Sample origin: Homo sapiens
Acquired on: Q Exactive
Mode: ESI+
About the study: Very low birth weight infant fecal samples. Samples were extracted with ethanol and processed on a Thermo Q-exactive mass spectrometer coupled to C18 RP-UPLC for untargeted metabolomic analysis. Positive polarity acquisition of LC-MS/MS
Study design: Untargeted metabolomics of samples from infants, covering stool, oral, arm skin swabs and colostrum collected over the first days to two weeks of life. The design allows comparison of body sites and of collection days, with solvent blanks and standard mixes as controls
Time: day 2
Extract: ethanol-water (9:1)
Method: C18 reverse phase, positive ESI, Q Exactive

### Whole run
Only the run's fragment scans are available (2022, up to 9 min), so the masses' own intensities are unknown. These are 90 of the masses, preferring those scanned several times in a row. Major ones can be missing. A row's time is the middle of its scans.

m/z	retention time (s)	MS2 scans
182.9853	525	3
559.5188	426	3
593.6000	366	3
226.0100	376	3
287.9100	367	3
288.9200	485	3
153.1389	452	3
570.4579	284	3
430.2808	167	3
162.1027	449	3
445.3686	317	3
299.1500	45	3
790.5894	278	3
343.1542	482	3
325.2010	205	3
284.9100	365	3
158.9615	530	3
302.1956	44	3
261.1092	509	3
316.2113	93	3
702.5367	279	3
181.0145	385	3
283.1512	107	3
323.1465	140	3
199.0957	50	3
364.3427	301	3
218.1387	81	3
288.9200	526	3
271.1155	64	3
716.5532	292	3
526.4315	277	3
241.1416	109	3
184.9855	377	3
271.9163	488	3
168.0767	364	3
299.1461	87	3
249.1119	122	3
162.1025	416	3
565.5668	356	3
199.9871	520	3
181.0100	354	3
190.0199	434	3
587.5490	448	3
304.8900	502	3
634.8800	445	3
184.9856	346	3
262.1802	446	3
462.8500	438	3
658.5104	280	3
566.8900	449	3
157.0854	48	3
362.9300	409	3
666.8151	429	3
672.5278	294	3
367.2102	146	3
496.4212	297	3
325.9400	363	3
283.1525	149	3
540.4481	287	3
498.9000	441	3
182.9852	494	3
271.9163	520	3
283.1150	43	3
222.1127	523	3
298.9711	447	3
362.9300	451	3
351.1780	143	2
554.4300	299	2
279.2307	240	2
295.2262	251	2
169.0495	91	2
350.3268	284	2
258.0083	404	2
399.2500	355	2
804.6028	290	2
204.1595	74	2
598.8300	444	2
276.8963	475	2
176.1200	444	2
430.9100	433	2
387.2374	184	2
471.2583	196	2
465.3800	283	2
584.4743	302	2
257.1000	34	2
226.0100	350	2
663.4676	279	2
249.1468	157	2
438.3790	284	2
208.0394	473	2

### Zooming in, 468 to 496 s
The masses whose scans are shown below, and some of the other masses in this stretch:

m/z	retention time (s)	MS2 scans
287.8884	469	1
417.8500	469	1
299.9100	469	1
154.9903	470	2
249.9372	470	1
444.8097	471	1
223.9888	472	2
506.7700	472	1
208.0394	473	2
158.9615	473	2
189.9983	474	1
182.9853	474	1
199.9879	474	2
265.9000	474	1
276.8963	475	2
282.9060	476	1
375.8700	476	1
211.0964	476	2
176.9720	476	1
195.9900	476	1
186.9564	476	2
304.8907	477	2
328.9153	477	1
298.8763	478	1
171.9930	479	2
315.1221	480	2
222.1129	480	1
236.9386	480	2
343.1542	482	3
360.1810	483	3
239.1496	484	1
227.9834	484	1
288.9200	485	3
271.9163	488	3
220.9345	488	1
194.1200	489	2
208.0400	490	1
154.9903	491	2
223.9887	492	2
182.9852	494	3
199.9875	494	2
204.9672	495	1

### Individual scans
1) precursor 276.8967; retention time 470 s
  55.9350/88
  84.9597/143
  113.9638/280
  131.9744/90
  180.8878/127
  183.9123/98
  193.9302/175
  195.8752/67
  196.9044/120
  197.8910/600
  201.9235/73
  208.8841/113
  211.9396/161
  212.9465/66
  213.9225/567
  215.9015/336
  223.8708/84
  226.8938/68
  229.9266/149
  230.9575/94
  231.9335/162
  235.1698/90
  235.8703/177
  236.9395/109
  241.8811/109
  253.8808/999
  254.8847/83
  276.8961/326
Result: Reads as inorganic or metal-containing ion.

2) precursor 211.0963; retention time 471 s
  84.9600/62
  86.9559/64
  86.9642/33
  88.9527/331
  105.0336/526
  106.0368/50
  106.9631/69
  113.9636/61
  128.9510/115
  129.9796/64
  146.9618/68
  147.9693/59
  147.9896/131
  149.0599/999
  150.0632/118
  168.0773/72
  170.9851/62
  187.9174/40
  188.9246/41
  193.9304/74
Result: Ion C11H15O4+, likely [M+H]+ of C11H14O4; structure open. This scan alone may not settle the call.
Peak assignments:
105.0336 C7H5O+
149.0599 C9H9O2+ loss of C2H6O2
Chance of each structure for C11H14O4 [M+H]+:
0.21 2-(2-Hydroxyethoxy)ethyl benzoate, O=C(OCCOCCO)c1ccccc1
0.03 2-(methoxymethoxy)ethyl benzoate, COCOCCOC(=O)c1ccccc1
0.76 something else

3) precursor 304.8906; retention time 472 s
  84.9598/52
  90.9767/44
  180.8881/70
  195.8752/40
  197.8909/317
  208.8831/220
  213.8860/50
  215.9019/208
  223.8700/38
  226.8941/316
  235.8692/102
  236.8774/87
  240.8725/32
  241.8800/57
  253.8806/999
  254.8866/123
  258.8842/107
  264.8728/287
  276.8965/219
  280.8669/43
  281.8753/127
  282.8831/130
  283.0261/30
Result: Reads as inorganic or metal-containing ion.

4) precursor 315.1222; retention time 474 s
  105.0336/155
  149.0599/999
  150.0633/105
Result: [M+H]+ of C18H18O5, probably Diethylene glycol dibenzoate, O=C(OCCOCCOC(=O)c1ccccc1)c1ccccc1.
Peak assignments:
105.0336 C7H5O+ benzoyl
149.0599 C9H9O2+
Chance of each structure for C18H18O5 [M+H]+:
0.84 Diethylene glycol dibenzoate, O=C(OCCOCCOC(=O)c1ccccc1)c1ccccc1
0.16 something else

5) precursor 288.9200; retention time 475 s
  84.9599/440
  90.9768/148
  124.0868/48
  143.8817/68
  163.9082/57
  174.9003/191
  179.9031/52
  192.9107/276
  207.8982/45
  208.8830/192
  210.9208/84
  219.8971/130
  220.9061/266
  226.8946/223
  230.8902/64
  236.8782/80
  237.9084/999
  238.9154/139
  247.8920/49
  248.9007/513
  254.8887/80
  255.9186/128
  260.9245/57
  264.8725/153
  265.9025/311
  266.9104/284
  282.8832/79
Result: Reads as inorganic or metal-containing ion.

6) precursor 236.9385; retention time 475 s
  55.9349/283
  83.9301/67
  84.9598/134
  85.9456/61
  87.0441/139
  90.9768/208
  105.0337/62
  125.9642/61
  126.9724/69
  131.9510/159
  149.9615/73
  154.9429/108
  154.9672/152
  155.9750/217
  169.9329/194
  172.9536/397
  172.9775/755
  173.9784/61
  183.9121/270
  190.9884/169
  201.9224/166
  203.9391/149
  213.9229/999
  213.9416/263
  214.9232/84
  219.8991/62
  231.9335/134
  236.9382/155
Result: Reads as inorganic or metal-containing ion.

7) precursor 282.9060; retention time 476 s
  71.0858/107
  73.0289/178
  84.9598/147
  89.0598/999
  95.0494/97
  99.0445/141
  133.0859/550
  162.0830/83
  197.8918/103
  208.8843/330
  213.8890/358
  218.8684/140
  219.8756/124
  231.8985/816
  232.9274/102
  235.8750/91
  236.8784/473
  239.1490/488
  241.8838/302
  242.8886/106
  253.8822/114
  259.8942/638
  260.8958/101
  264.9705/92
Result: Reads as inorganic or metal-containing ion. This scan alone may not settle the call.

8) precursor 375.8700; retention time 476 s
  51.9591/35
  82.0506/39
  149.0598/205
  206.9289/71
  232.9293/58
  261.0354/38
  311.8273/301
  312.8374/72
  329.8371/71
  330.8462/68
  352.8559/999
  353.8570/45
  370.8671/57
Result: Reads as inorganic or metal-containing ion.

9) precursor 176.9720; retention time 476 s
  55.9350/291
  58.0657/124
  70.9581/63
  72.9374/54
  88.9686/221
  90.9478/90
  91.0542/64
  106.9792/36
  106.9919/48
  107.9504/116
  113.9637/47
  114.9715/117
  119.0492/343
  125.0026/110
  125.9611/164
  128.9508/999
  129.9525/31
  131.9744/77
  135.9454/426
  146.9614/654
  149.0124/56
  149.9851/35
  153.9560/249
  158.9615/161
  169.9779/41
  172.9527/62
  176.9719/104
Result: Reads as inorganic or metal-containing ion.

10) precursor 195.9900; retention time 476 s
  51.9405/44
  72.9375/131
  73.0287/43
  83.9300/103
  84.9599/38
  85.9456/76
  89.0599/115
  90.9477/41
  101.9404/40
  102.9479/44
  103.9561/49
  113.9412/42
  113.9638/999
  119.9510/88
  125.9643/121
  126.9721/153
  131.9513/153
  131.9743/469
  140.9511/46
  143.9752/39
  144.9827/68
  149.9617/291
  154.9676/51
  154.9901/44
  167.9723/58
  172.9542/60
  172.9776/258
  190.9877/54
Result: Reads as inorganic or metal-containing ion.

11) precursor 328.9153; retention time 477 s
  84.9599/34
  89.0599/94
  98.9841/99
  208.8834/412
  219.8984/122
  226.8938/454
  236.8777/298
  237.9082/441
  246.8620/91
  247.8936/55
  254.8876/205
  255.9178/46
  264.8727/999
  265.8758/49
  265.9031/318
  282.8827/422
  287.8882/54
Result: Reads as inorganic or metal-containing ion.

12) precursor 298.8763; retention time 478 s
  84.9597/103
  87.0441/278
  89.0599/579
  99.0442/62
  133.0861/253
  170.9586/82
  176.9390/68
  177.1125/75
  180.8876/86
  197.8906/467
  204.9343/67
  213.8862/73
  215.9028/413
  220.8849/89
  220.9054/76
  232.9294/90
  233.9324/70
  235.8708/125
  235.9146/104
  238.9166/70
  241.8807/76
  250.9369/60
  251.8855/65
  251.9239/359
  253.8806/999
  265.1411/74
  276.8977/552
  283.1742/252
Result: Reads as inorganic or metal-containing ion.

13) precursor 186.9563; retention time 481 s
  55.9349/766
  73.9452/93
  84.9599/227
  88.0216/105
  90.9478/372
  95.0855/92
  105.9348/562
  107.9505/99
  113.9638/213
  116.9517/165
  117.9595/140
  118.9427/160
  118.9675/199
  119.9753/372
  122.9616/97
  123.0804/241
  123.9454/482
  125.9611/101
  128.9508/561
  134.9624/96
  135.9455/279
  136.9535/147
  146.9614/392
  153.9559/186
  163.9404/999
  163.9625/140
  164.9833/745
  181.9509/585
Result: Reads as inorganic or metal-containing ion.

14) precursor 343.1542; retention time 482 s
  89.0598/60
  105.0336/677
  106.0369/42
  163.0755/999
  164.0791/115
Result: [M+H]+ of C20H22O5; best candidate, uncertain: Di(propylene glycol) dibenzoate, CC(COCC(C)OC(=O)c1ccccc1)OC(=O)c1ccccc1. Class: Benzene and substituted derivatives.
Peak assignments:
105.0336 C7H5O+
163.0755 C10H11O2+
Chance of each structure for C20H22O5 [M+H]+:
0.61 Di(propylene glycol) dibenzoate, CC(COCC(C)OC(=O)c1ccccc1)OC(=O)c1ccccc1
0.11 2-(2-benzoyloxypropoxy)propyl benzoate, CC(COC(=O)c1ccccc1)OCC(C)OC(=O)c1ccccc1
0.10 3-(3-benzoyloxypropoxy)propyl benzoate, O=C(OCCCOCCCOC(=O)c1ccccc1)c1ccccc1
0.09 2-(1-benzoyloxypropan-2-yloxy)propyl benzoate, CC(COC(=O)c1ccccc1)OC(C)COC(=O)c1ccccc1
0.09 something else

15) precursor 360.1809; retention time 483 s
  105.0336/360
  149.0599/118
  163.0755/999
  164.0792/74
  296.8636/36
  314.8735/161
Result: [M+NH4]+ of C20H22O5; best candidate, uncertain: Di(propylene glycol) dibenzoate, CC(COCC(C)OC(=O)c1ccccc1)OC(=O)c1ccccc1. Class: Benzene and substituted derivatives.
Peak assignments:
105.0336 C7H5O+
149.0599 C9H9O2+
163.0755 C10H11O2+
Chance of each structure for C20H22O5 [M+NH4]+:
0.61 Di(propylene glycol) dibenzoate, CC(COCC(C)OC(=O)c1ccccc1)OC(=O)c1ccccc1
0.14 2-(2-benzoyloxypropoxy)propyl benzoate, CC(COC(=O)c1ccccc1)OCC(C)OC(=O)c1ccccc1
0.06 2-(1-benzoyloxypropan-2-yloxy)propyl benzoate, CC(COC(=O)c1ccccc1)OC(C)COC(=O)c1ccccc1
0.04 3-(3-benzoyloxypropoxy)propyl benzoate, O=C(OCCCOCCCOC(=O)c1ccccc1)c1ccccc1
0.15 something else

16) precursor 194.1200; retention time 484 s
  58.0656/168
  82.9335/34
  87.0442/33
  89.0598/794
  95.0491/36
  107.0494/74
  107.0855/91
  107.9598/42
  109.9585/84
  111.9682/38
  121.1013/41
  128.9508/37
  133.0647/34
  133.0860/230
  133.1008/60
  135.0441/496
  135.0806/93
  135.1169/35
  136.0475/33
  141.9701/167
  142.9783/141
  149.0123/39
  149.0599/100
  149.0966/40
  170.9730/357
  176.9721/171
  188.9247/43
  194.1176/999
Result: Ion C11H16NO2+, likely [M+H]+ of C11H15NO2; structure open.
Peak assignments:
58.0656 C3H8N+
87.0442 C4H7O2+
95.0491 C6H7O+ loss of C5H9NO
107.0494 C7H7O+ loss of C4H9NO
107.0855 C8H11+ loss of C3H5NO2
121.1013 C9H13+ loss of C2H3NO2
133.0647 C9H9O+ loss of C2H7NO
133.1008 C10H13+ loss of CH3NO2
135.0441 C8H7O2+ loss of C3H9N
135.0806 C9H11O+ loss of C2H5NO
135.1169 C10H15+ loss of CHNO2
149.0599 C9H9O2+ loss of C2H7N
149.0966 C10H13O+ loss of CH3NO
194.1176 precursor

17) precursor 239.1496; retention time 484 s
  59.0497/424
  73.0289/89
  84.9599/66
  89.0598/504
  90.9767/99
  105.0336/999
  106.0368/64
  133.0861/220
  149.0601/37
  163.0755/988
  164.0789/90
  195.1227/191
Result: [M+H]+ of C10H22O6; a weak lead is pentaethylene glycol, OCCOCCOCCOCCOCCO or something close to it.
Peak assignments:
59.0497 C3H7O+
73.0289 C3H5O2+
89.0598 C4H9O2+
105.0336 C7H5O+
133.0861 C6H13O3+
195.1227 C8H19O5+ loss of C2H4O
Chance of each structure for C10H22O6 [M+H]+:
0.32 pentaethylene glycol, OCCOCCOCCOCCOCCO
0.68 something else

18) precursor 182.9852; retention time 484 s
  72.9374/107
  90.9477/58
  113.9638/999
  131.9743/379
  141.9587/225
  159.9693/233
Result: Reads as inorganic or metal-containing ion.

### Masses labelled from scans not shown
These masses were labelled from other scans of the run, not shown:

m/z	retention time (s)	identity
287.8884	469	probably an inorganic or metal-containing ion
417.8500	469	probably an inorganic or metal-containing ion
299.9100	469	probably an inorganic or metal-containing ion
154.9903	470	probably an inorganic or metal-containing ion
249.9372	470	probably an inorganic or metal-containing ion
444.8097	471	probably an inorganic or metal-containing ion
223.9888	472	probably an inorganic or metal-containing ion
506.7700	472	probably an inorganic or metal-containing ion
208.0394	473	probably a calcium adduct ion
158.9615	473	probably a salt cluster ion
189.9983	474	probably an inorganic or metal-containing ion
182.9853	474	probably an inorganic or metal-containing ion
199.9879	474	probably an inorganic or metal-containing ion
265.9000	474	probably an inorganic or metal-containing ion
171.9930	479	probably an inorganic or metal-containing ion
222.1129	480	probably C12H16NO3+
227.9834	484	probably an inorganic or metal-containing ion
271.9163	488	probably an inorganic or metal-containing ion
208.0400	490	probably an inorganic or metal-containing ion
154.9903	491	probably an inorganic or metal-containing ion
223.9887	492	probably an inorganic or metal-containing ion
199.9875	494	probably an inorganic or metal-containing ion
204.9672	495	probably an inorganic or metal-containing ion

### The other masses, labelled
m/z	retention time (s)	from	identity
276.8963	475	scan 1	probably an inorganic or metal-containing ion
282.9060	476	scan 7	probably an inorganic or metal-containing ion
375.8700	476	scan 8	probably an inorganic or metal-containing ion
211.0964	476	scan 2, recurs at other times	probably C11H14O4 [M+H]+ (perhaps background, or a peak's tail)
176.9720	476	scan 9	probably an inorganic or metal-containing ion
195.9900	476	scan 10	probably an inorganic or metal-containing ion
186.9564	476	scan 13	probably an inorganic or metal-containing ion
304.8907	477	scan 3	probably an inorganic or metal-containing ion
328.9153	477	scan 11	probably an inorganic or metal-containing ion
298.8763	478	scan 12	probably an inorganic or metal-containing ion
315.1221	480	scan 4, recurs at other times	likely Diethylene glycol dibenzoate, C18H18O5 [M+H]+, usually a lab contaminant (perhaps background, or a peak's tail)
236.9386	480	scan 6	probably an inorganic or metal-containing ion
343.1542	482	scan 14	tentatively Di(propylene glycol) dibenzoate, C20H22O5 [M+H]+, usually a lab contaminant
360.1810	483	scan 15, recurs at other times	tentatively Di(propylene glycol) dibenzoate, C20H22O5 [M+NH4]+, usually a lab contaminant (perhaps background, or a peak's tail)
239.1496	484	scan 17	tentatively pentaethylene glycol or an isomer, C10H22O6 [M+H]+, usually a lab contaminant
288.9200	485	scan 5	probably an inorganic or metal-containing ion
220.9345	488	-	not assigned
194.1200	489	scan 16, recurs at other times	probably C11H15NO2 [M+H]+ (perhaps background, or a peak's tail)
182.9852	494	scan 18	probably an inorganic or metal-containing ion